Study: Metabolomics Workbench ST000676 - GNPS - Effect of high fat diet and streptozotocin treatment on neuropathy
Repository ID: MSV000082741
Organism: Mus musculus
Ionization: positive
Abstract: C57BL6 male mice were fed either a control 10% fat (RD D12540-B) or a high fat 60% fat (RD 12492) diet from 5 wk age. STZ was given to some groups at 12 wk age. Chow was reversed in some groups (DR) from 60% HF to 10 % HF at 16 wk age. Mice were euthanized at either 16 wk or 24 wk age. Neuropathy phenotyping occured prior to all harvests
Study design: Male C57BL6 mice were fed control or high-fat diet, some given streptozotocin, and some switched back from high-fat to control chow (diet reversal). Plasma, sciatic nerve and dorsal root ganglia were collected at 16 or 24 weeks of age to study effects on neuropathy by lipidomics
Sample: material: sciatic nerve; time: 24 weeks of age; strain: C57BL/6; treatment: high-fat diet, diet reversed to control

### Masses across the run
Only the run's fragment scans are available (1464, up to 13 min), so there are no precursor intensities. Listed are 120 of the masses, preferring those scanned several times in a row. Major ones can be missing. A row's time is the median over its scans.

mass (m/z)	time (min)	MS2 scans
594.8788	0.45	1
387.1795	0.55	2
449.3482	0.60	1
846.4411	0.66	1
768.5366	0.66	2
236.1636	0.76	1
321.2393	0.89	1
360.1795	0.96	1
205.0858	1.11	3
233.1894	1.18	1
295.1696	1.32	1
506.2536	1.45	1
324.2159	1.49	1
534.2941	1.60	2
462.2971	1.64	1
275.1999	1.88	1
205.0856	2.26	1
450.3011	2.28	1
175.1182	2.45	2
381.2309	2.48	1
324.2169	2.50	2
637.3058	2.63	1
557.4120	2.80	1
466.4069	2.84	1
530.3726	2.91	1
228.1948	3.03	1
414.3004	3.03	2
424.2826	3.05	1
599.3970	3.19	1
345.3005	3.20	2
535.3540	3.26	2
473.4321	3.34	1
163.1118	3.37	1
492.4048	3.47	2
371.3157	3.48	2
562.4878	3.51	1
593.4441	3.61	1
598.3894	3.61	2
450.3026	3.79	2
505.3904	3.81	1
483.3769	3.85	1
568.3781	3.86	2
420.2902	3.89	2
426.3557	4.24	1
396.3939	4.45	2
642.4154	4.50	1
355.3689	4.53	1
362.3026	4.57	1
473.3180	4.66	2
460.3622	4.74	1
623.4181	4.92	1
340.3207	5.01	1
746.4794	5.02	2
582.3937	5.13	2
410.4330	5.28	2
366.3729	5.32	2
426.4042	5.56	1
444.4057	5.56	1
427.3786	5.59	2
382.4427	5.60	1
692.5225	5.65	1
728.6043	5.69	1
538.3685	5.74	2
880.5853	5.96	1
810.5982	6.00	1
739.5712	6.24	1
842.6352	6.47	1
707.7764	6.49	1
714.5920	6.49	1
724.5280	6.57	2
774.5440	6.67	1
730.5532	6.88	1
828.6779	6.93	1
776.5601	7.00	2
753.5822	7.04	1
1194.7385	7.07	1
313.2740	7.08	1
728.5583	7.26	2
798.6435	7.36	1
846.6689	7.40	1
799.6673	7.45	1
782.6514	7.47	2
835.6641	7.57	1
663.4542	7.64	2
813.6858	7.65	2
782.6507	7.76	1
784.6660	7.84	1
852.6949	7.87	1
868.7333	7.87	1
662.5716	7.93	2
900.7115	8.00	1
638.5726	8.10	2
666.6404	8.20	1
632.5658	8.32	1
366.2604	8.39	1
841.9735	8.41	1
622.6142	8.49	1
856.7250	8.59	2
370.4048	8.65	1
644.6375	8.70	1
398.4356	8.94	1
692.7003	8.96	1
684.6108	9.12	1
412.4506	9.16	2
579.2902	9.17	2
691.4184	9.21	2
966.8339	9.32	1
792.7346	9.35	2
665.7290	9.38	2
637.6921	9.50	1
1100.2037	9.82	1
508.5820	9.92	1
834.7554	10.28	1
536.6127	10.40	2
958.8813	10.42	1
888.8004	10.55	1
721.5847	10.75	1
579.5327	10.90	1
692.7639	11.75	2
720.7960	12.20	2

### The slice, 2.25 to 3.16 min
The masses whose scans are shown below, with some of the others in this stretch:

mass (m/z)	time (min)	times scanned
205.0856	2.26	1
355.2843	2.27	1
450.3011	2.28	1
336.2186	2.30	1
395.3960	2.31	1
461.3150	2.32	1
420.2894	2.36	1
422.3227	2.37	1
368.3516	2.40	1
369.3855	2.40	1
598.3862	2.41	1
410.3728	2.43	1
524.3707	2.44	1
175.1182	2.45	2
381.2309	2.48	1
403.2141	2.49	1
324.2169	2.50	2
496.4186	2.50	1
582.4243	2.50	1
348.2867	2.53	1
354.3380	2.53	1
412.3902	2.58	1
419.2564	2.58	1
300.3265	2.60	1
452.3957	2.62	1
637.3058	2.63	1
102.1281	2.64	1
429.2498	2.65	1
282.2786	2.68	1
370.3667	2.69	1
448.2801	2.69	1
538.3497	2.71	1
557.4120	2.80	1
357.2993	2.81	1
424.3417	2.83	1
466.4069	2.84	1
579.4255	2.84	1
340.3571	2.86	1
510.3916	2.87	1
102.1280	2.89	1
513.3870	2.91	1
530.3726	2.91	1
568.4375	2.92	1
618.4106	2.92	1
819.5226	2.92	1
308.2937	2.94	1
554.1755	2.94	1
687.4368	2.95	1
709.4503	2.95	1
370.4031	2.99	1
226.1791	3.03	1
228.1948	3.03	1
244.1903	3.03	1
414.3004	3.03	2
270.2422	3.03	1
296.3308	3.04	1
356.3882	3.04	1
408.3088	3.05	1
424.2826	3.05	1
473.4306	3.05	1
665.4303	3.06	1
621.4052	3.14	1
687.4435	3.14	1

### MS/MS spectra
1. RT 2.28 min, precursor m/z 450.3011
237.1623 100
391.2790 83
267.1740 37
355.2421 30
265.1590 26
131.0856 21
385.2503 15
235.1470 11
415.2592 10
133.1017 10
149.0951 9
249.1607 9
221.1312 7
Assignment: Best ion formula, uncertain: C29H40NO3+.
Peak formulas, by exact mass: 131.0856 C10H11+; 133.1017 C10H13+; 149.0951 C10H13O+; 221.1312 C17H17+; 235.1470 C18H19+; 237.1623 C18H21+; 265.1590 C19H21O+ (loss of C10H19NO2); 267.1740 C19H23O+ (loss of C10H17NO2); 355.2421 C27H31+; 385.2503 C28H33O+

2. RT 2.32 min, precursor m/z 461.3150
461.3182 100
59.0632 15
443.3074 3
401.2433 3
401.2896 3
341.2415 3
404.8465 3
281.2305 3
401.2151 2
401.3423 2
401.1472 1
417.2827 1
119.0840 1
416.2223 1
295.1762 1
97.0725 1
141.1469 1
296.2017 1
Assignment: Best ion formula, uncertain: C30H41N2O2+. Another ion of the same compound would help confirm this.

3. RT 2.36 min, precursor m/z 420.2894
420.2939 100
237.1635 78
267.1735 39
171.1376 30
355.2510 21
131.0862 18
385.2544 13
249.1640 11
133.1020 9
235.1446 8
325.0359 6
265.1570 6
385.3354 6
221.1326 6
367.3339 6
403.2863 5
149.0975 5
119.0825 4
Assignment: Ranked ion formulas (unconfirmed): C28H38NO2+ 0.86. Under C28H38NO2+: fragment formulas: 385.2544 C28H33O+, 267.1735 C19H23O+, 265.1570 C19H21O+, 249.1640 C19H21+, 237.1635 C18H21+, 221.1326 C17H17+, 171.1376 C10H19O2+, 133.1020 C10H13+, 131.0862 C10H11+.

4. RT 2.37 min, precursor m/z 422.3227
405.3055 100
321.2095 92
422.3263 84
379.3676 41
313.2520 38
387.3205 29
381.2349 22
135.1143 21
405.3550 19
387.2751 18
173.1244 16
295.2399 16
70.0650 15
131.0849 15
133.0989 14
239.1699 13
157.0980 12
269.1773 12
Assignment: Small ions: 131.0849 C10H11+, 70.0650 C4H8N+.

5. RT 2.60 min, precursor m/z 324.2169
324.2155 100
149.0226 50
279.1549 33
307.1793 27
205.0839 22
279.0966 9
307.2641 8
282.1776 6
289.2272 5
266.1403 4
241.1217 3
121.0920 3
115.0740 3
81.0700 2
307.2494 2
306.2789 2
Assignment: Best ion formula, uncertain: C18H30NO4+. This scan alone may not settle the call.

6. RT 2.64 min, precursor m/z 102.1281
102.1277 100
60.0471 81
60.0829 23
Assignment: Best ion formula, uncertain: C6H16N+.

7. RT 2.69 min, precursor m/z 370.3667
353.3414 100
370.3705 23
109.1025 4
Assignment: Precursor loses NH3 to 353.3414. Ranked ion formulas (unconfirmed): C23H48NO2+ 0.94. The first would be C23H47NO2 as [M+H]+.

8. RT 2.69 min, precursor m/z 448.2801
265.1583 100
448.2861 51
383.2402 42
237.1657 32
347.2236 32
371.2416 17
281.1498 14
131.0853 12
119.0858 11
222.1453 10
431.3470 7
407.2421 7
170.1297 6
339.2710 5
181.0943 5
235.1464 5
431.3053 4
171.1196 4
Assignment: Small ions: 131.0853 C10H11+, 119.0858 C9H11+.

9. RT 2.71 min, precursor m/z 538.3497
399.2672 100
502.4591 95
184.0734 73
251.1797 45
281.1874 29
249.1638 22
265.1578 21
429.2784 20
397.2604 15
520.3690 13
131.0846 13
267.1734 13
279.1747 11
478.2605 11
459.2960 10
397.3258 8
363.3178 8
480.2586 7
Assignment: Best ion formula, uncertain: C26H53NO8P+.
Peak formulas, by exact mass: 131.0846 C10H11+; 184.0734 C5H15NO4P+; 249.1638 C19H21+; 251.1797 C19H23+; 279.1747 C20H23O+; 281.1874 C13H30O4P+; 429.2784 C23H42O5P+

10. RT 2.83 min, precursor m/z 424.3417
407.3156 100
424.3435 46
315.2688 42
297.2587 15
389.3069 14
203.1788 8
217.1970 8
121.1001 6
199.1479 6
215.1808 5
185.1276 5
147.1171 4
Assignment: C25H46NO4+; most likely C25H42O4 as [M+NH4]+. No structure assigned.
Peak formulas, by exact mass: 121.1001 C9H13+; 147.1171 C11H15+; 199.1479 C15H19+; 203.1788 C15H23+; 297.2587 C22H33+; 315.2688 C22H35O+; 389.3069 C25H41O3+ (loss of H2O + NH3); 407.3156 C25H43O4+ (loss of NH3); 424.3435 C25H46NO4+ (precursor)

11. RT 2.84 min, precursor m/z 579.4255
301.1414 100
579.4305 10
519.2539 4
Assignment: Ranked ion formulas (unconfirmed): C34H59O7+ 0.43.

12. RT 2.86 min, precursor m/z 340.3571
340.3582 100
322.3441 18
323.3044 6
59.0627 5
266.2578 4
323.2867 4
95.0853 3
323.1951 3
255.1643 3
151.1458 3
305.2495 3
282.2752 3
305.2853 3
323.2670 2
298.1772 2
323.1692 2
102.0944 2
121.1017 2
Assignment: Composition C22H46NO+; not identified further.

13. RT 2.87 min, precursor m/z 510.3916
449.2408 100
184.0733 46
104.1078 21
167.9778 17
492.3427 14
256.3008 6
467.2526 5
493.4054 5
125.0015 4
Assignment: Composition C26H57NO6P+; not identified further.

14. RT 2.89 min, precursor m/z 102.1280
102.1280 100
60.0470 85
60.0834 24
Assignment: Best ion formula, uncertain: C6H16N+.

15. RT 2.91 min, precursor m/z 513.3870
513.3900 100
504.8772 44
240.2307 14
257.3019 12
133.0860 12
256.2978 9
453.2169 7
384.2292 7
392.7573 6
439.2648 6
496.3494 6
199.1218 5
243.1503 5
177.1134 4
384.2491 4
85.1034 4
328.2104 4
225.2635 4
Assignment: No annotation.

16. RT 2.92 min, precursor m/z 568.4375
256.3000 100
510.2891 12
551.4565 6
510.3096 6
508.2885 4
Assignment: Ranked ion formulas (unconfirmed): C36H58NO4+ 0.09.

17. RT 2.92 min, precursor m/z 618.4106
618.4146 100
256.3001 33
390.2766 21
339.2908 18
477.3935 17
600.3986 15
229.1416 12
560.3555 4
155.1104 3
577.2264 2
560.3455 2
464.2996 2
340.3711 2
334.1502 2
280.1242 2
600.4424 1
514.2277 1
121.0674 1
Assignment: [M+H]+ of PE 27:2, C32H60NO8P (rule-based lipid annotation).
Peak formulas, by exact mass: 256.3001 C17H38N+; 339.2908 C21H39O3+; 390.2766 C20H41NO4P+; 477.3935 C30H53O4+ (loss of C2H8NO4P); 600.3986 C32H59NO7P+ (loss of H2O); 618.4146 C32H61NO8P+ (precursor)

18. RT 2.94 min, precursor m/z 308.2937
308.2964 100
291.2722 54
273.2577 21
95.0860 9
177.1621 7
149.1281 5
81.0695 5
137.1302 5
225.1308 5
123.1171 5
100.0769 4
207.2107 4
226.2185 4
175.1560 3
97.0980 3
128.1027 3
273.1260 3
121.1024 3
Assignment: Composition C20H38NO+; not identified further. This scan alone may not settle the call.

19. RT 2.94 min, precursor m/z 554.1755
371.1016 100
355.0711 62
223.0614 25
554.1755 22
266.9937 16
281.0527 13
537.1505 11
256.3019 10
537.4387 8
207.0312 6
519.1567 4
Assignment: Precursor loses NH3 to 537.1505. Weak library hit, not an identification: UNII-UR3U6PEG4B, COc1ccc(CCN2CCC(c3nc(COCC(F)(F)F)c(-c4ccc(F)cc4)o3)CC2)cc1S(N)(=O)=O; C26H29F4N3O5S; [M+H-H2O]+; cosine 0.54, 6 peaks.

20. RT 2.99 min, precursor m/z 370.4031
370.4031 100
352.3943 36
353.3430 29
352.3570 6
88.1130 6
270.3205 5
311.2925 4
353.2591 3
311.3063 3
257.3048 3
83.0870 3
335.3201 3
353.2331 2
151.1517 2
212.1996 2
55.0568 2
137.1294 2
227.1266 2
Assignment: C24H52NO+; most likely C24H51NO as [M+H]+. No structure assigned.

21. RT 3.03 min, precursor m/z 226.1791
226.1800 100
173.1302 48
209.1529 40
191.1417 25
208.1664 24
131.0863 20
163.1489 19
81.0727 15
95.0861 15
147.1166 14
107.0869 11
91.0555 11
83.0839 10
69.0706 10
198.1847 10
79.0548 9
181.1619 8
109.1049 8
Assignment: Composition C13H24NO2+; not identified further.
Peak formulas, by exact mass: 69.0706 C5H9+ (loss of C8H15NO2); 79.0548 C6H7+ (loss of C7H17NO2); 95.0861 C7H11+ (loss of C6H13NO2); 131.0863 C10H11+; 147.1166 C11H15+; 163.1489 C12H19+ (loss of CH5NO2); 191.1417 C13H19O+ (loss of H2O + NH3); 198.1847 C12H24NO+ (loss of CO); 209.1529 C13H21O2+ (loss of NH3); 226.1800 C13H24NO2+ (precursor)

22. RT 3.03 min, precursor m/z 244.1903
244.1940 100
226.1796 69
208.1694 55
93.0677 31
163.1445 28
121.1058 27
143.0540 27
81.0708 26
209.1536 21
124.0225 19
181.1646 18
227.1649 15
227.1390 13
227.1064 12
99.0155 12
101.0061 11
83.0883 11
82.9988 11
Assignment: Precursor loses NH3 to 227.1649, H2O to 226.1796, H2O + NH3 to 209.1536, 2 H2O to 208.1694. Small ions: 81.0708 C6H9+.

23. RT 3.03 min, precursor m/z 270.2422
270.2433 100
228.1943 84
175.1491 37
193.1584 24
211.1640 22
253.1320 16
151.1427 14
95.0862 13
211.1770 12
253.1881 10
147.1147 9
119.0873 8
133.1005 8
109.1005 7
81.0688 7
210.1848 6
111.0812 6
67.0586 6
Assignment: Composition C16H32NO2+; not identified further.
Peak formulas, by exact mass: 81.0688 C6H9+ (loss of C10H23NO2); 95.0862 C7H11+ (loss of C9H21NO2); 109.1005 C8H13+ (loss of C8H19NO2); 111.0812 C7H11O+ (loss of C9H21NO); 133.1005 C10H13+; 175.1491 C13H19+; 193.1584 C13H21O+; 210.1848 C13H24NO+ (loss of C3H8O); 228.1943 C13H26NO2+ (loss of C3H6); 270.2433 C16H32NO2+ (precursor)

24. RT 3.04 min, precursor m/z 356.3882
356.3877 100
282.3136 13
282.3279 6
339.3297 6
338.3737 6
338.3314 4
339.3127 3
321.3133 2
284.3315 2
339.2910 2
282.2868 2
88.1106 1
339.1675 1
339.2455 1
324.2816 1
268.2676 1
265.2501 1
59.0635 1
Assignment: Best ion formula, uncertain: C23H50NO+.

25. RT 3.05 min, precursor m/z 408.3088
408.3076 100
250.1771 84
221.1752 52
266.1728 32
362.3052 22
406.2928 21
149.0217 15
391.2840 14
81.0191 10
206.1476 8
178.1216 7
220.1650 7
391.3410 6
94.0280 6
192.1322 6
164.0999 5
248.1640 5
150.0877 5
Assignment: Composition C24H42NO4+; not identified further. This scan alone may not settle the call.

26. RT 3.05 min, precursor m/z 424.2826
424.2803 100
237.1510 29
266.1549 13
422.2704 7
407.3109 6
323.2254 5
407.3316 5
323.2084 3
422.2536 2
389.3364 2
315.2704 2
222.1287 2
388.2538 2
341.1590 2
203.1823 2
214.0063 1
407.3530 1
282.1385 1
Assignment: Ranked ion formulas (unconfirmed): C27H38NO3+ 0.15.

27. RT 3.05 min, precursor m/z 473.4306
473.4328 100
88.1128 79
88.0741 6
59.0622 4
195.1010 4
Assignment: Small ions: 88.1128 C5H14N+. Ranked ion formulas (unconfirmed): C27H57N2O4+ 0.12.

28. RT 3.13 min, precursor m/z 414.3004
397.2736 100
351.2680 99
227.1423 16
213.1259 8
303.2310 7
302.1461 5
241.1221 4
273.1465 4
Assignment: Composition C26H40NO3+; not identified further.
Peak formulas, by exact mass: 213.1259 C15H17O+; 227.1423 C16H19O+ (loss of C10H21NO2); 241.1221 C16H17O2+ (loss of C10H23NO); 303.2310 C20H31O2+ (loss of C6H9NO); 351.2680 C25H35O+ (loss of CH5NO2); 397.2736 C26H37O3+ (loss of NH3)

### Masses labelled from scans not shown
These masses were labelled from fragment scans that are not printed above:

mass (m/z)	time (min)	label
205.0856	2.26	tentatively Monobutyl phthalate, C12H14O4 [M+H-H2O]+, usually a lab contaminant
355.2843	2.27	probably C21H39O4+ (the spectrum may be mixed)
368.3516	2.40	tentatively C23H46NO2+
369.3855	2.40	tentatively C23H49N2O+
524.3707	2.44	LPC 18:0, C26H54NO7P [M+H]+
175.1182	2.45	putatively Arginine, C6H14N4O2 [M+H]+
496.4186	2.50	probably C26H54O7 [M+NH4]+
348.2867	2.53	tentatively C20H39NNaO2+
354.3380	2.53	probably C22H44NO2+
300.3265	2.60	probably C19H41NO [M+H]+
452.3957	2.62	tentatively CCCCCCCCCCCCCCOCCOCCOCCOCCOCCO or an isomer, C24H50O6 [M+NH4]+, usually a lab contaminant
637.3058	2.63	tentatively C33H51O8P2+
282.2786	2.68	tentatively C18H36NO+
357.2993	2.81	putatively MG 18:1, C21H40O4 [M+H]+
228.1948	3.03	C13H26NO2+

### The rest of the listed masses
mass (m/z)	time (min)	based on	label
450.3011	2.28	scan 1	tentatively C29H40NO3+
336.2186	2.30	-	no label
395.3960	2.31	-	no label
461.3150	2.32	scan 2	tentatively C30H41N2O2+
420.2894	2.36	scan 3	no label
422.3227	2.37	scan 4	no label
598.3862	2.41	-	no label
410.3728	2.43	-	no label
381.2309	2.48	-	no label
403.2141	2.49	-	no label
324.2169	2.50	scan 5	tentatively C18H30NO4+
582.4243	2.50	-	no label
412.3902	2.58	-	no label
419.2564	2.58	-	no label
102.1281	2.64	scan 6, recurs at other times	tentatively C6H16N+ (perhaps background, or a peak's tail)
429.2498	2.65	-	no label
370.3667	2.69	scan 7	no label
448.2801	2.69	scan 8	no label
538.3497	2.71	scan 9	tentatively C26H53NO8P+
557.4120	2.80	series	probably a PEG-type polymer or detergent, one of a series 44.026 Da apart in neutral mass
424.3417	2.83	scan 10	probably C25H42O4 [M+NH4]+
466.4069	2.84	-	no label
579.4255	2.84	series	probably a PEG-type polymer or detergent, one of a series 44.026 Da apart in neutral mass
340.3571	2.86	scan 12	probably C22H46NO+
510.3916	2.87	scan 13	probably C26H57NO6P+
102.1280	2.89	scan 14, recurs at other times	tentatively C6H16N+ (perhaps background, or a peak's tail)
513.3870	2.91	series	probably a PEG-type polymer or detergent, one of a series 44.026 Da apart in neutral mass
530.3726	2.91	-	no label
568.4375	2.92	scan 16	no label
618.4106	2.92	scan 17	PE 27:2, C32H60NO8P [M+H]+
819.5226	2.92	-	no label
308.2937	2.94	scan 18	probably C20H38NO+
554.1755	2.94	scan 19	no label
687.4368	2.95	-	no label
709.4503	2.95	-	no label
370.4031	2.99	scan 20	probably C24H51NO [M+H]+
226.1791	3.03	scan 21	C13H24NO2+
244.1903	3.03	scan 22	no label
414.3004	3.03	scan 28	C26H40NO3+
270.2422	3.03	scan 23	C16H32NO2+
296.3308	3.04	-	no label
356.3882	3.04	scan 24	tentatively C23H50NO+
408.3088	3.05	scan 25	probably C24H42NO4+
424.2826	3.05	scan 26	no label
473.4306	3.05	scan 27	no label
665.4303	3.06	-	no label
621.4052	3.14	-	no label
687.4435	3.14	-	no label